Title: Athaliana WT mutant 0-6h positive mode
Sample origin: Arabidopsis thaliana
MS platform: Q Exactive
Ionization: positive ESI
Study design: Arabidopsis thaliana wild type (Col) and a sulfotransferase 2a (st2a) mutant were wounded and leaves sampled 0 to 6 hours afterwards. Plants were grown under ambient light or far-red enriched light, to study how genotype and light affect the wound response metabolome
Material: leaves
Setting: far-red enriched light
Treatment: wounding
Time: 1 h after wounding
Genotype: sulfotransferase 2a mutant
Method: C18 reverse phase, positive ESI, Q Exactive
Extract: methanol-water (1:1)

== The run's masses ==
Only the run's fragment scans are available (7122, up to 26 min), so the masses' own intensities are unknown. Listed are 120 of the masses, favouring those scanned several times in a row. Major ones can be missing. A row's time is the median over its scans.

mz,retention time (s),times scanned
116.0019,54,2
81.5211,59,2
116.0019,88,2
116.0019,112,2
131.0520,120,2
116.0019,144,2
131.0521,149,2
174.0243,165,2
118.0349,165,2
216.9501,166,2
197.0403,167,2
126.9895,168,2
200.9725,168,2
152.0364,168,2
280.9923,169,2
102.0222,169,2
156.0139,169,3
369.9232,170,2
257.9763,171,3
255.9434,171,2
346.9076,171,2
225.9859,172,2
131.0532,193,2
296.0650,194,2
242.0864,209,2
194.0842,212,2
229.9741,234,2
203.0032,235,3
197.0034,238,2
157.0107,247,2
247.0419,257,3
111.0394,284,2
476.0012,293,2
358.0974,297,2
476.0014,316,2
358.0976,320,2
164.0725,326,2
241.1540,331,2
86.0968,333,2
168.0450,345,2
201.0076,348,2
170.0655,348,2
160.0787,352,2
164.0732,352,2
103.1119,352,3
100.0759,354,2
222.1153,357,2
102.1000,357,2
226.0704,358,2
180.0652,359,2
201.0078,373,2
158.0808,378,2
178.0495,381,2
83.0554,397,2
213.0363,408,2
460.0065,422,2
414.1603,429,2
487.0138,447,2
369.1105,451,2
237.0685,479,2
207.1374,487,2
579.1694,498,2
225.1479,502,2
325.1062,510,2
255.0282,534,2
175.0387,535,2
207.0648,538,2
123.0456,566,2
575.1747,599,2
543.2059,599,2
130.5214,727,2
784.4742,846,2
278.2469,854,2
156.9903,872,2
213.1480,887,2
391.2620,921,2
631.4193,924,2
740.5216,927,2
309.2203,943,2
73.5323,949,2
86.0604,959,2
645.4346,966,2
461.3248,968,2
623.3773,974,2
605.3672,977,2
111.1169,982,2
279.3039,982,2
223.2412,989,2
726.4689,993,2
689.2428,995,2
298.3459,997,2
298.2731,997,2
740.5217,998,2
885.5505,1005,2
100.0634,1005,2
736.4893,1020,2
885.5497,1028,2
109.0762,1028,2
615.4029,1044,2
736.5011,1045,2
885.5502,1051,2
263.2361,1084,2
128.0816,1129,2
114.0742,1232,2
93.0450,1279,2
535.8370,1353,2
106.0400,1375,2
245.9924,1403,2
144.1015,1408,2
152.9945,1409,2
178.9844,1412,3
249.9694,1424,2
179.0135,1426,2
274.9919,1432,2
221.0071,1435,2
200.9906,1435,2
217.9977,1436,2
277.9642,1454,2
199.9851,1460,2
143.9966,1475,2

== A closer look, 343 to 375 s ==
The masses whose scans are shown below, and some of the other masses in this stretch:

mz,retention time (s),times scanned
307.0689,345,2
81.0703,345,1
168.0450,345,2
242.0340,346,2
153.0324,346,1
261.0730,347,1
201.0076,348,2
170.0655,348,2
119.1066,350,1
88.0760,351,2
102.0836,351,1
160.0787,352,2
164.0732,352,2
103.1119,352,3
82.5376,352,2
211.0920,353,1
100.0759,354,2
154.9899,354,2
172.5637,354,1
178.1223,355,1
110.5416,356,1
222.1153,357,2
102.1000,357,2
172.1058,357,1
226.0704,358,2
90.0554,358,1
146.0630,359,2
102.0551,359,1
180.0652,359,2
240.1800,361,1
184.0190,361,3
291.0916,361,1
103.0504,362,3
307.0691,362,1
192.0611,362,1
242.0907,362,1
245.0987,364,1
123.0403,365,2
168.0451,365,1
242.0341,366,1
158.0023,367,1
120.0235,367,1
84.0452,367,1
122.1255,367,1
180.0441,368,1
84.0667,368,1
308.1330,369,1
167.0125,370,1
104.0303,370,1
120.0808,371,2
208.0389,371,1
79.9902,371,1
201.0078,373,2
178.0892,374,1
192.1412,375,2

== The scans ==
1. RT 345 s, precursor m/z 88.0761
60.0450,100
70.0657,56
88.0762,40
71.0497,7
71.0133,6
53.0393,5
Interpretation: Likely formula C4H9NO ([M+H]+, ion C4H10NO+). Estimated probability 0.91.
Ranked candidates for C4H9NO [M+H]+: N-ethylacetamide, CCNC(C)=O: 0.41; 3-methylazetidin-2-ol, CC1CNC1O: 0.06; 1-methylazetidin-2-ol, CN1CCC1O: 0.06; 2-methylazetidin-2-ol, CC1(O)CCN1: 0.04; not listed: 0.43

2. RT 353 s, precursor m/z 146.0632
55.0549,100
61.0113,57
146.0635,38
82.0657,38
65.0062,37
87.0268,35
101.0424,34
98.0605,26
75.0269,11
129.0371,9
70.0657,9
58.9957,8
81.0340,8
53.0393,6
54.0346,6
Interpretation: Ion formula C6H12NOS+; adduct and structure open. Estimated probability 1.00. Class: Sulfoxides.

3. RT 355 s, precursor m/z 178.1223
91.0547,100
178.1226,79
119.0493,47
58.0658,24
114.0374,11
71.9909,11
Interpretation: Ion formula C11H16NO+; adduct and structure open. Estimated probability 1.00.
Ranked candidates for C11H16NO [M]+: trimethyl-(2-oxo-1-phenylethyl)azanium, C[N+](C)(C)C(C=O)c1ccccc1: 0.09; (4-formylphenyl)methyl-trimethylazanium, C[N+](C)(C)Cc1ccc(C=O)cc1: 0.09; trimethyl(phenacyl)azanium, C[N+](C)(C)CC(=O)c1ccccc1: 0.07; not listed: 0.75

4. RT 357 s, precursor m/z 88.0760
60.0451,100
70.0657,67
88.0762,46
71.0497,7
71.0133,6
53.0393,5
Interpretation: Likely formula C4H9NO ([M+H]+, ion C4H10NO+). Estimated probability 0.91.
Ranked candidates for C4H9NO [M+H]+: N-ethylacetamide, CCNC(C)=O: 0.41; 3-methylazetidin-2-ol, CC1CNC1O: 0.06; 1-methylazetidin-2-ol, CN1CCC1O: 0.06; 2-methylazetidin-2-ol, CC1(O)CCN1: 0.04; not listed: 0.43

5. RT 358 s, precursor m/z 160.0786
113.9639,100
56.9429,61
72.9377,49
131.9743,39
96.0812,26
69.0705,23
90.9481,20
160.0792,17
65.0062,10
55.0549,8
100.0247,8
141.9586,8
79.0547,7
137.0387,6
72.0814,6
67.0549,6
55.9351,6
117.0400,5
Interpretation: Best ion formula, uncertain: C7H14NOS+. Much of the strong signal is not assigned to this ion.

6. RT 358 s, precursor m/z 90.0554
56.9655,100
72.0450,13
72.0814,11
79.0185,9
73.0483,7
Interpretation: Precursor loses H2O to 72.0450. Likely formula C3H7NO2 ([M+H]+, ion C3H8NO2+). Much of the strong signal is not assigned to this ion.

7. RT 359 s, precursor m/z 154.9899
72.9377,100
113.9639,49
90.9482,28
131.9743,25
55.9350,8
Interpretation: Reads as inorganic or metal-containing ion. Estimated probability 0.80.

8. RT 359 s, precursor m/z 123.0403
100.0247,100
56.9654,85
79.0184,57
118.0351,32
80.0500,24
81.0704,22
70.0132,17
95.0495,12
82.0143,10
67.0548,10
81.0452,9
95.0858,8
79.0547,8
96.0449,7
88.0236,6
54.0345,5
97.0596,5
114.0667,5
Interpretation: Fragments with one fitting formula: 67.0548 C5H7+, 54.0345 C3H4N+.

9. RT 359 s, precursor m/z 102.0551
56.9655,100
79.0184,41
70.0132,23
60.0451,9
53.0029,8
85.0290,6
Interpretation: Best ion formula, uncertain: C4H8NO2+. Much of the strong signal is not assigned to this ion.

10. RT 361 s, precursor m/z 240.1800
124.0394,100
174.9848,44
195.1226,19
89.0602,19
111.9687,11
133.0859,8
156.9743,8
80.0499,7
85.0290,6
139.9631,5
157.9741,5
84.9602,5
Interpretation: Precursor loses C2H7N to 195.1226. Likely formula C10H22O5 ([M+NH4]+, ion C10H26NO5+).

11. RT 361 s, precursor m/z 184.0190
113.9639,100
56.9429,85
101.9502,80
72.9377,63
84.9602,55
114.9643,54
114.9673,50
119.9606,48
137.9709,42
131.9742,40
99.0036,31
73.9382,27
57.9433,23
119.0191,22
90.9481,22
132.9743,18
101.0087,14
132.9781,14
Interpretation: Best ion formula, uncertain: C6H11KNOS+. This ion alone may not settle the call. Much of the strong signal is not assigned to this ion.

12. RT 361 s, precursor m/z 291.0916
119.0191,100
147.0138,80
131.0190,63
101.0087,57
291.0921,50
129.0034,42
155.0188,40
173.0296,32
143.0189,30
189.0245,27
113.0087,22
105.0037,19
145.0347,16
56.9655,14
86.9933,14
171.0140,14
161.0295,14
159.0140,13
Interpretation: Precursor loses C6H10O4 to 145.0347.

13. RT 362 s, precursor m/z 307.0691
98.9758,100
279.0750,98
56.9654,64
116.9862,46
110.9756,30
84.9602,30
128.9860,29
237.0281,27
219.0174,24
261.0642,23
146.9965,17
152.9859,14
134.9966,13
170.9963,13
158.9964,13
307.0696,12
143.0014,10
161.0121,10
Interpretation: Probably not a sample metabolite as such: calcium adduct ion, CaC10H19O8+. Estimated probability 0.93.

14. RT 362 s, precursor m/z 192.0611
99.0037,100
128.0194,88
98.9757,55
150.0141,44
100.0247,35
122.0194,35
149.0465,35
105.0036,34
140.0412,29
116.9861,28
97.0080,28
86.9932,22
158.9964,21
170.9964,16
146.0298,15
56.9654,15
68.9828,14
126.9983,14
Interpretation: Precursor loses C3H6 to 150.0141.

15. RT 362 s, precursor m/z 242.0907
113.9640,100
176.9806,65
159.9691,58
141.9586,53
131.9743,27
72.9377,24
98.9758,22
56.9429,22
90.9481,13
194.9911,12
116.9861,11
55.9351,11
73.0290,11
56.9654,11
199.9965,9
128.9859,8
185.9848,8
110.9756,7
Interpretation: Fragments with one fitting formula: 73.0290 C3H5O2+.

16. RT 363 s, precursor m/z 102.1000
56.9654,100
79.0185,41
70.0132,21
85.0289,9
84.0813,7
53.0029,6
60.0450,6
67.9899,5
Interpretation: Not annotated.

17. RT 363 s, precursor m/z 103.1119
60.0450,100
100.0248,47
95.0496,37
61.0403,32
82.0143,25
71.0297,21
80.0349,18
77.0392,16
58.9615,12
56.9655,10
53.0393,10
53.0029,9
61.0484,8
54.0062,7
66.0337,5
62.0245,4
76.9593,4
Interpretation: Unknown.

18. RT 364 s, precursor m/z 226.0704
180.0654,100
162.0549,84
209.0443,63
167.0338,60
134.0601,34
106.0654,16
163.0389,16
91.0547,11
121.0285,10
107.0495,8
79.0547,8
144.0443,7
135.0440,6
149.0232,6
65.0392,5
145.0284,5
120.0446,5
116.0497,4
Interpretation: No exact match. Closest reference: dopa, NC(Cc1ccc(O)c(O)c1)C(=O)O ([M+H]+ 198.0761), shifted by +27.9949 (+CO). Formula C10H11NO5, [M+H]+. The link is tentative.

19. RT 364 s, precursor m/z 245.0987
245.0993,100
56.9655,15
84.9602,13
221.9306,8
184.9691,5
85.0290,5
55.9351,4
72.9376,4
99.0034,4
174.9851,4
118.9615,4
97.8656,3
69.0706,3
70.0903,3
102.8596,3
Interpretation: Fragments with one fitting formula: 69.0706 C5H9+.

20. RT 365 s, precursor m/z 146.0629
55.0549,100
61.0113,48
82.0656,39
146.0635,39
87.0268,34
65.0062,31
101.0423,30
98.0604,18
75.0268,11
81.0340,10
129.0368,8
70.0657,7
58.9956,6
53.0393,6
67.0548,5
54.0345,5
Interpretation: Ion formula C6H12NOS+; adduct and structure open. Estimated probability 1.00. Class: Sulfoxides.

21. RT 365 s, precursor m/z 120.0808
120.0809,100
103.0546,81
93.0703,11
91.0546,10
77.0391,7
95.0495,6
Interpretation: Ion formula C8H10N+; adduct and structure open. Estimated probability 1.00.

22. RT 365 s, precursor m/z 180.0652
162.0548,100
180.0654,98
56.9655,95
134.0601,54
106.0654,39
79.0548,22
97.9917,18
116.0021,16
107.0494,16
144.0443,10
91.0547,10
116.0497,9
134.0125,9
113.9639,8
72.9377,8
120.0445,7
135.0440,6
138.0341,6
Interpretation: Ion formula C9H10NO3+; adduct and structure open. May be an in-source fragment. Estimated probability 0.99.

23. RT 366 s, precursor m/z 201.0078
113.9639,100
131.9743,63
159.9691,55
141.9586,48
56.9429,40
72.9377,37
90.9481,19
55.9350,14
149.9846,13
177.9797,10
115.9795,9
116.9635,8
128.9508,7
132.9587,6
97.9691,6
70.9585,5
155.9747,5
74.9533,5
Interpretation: Reads as inorganic or metal-containing ion. Estimated probability 0.80.

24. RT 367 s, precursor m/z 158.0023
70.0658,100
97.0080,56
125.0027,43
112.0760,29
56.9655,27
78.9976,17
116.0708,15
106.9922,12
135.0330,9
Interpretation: No confident match or formula.

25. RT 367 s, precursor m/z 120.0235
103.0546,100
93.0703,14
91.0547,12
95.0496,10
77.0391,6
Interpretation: Unknown.

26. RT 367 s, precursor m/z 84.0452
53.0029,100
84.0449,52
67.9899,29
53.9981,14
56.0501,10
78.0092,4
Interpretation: Precursor loses CH5N to 53.0029. Likely formula C4H5NO ([M+H]+, ion C4H6NO+). Estimated probability 0.70.

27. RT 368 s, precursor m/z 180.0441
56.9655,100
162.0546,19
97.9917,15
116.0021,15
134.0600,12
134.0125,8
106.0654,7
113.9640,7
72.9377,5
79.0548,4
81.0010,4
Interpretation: Probably not a sample metabolite as such: calcium adduct ion, CaC8H12O2+. Estimated probability 0.54.

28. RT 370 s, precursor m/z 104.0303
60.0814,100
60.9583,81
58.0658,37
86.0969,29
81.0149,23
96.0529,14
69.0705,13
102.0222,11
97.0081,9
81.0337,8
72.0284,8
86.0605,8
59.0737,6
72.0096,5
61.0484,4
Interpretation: Not annotated.

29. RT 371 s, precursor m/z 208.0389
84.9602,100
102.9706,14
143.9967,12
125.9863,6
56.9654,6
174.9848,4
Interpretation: Reads as inorganic or metal-containing ion. Estimated probability 0.80.

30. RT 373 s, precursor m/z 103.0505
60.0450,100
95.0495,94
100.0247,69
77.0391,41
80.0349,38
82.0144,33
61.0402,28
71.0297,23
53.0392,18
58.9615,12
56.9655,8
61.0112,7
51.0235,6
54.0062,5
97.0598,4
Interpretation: Precursor loses C2H2O to 61.0402, HNCO to 60.0450. Fragments with one fitting formula: 60.0450 C2H6NO+, 53.0392 C4H5+, 51.0235 C4H3+.

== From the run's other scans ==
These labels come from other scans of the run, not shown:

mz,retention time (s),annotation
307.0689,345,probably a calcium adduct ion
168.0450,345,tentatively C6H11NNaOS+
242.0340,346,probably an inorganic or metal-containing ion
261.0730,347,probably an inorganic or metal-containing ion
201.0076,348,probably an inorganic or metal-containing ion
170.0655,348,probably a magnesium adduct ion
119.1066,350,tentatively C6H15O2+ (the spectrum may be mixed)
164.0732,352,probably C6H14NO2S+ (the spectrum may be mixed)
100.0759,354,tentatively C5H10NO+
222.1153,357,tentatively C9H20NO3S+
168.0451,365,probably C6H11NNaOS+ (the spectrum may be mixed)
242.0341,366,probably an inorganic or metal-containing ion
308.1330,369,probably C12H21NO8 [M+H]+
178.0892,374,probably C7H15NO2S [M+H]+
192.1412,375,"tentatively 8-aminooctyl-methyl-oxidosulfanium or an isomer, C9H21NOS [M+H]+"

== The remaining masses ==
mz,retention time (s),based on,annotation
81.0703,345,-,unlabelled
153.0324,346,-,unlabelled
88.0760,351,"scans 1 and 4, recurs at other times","probably C4H9NO [M+H]+ (perhaps background, or a peak's tail)"
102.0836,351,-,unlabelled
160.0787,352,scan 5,tentatively C7H14NOS+ (the spectrum may be mixed)
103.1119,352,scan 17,unlabelled
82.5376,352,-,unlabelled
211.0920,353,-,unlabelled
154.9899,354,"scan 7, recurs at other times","probably an inorganic or metal-containing ion (perhaps background, or a peak's tail)"
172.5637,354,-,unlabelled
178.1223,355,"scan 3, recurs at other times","C11H16NO+ (perhaps background, or a peak's tail)"
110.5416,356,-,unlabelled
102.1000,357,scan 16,unlabelled
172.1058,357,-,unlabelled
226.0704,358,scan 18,probably C10H11NO5 [M+H]+
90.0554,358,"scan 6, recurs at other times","probably C3H7NO2 [M+H]+ (the spectrum may be mixed) (perhaps background, or a peak's tail)"
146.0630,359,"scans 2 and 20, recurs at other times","C6H12NOS+ (perhaps background, or a peak's tail)"
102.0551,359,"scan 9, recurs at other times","tentatively C4H8NO2+ (the spectrum may be mixed) (perhaps background, or a peak's tail)"
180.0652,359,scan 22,C9H10NO3+
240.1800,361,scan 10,probably C10H22O5 [M+NH4]+
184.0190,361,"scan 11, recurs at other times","tentatively C6H11KNOS+ (the spectrum may be mixed) (perhaps background, or a peak's tail)"
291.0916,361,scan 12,unlabelled
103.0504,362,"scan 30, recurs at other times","unlabelled (perhaps background, or a peak's tail)"
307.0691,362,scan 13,probably a calcium adduct ion
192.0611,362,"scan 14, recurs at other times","unlabelled (perhaps background, or a peak's tail)"
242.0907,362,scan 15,unlabelled
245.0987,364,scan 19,unlabelled
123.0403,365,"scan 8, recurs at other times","unlabelled (perhaps background, or a peak's tail)"
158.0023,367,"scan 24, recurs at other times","unlabelled (perhaps background, or a peak's tail)"
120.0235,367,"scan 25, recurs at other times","unlabelled (perhaps background, or a peak's tail)"
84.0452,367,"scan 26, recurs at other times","probably C4H5NO [M+H]+ (perhaps background, or a peak's tail)"
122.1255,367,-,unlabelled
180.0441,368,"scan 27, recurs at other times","probably a calcium adduct ion (perhaps background, or a peak's tail)"
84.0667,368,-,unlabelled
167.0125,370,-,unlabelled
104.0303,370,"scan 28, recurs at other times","unlabelled (perhaps background, or a peak's tail)"
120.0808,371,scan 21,C8H10N+
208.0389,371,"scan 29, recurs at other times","probably an inorganic or metal-containing ion (perhaps background, or a peak's tail)"
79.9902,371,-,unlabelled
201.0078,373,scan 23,probably an inorganic or metal-containing ion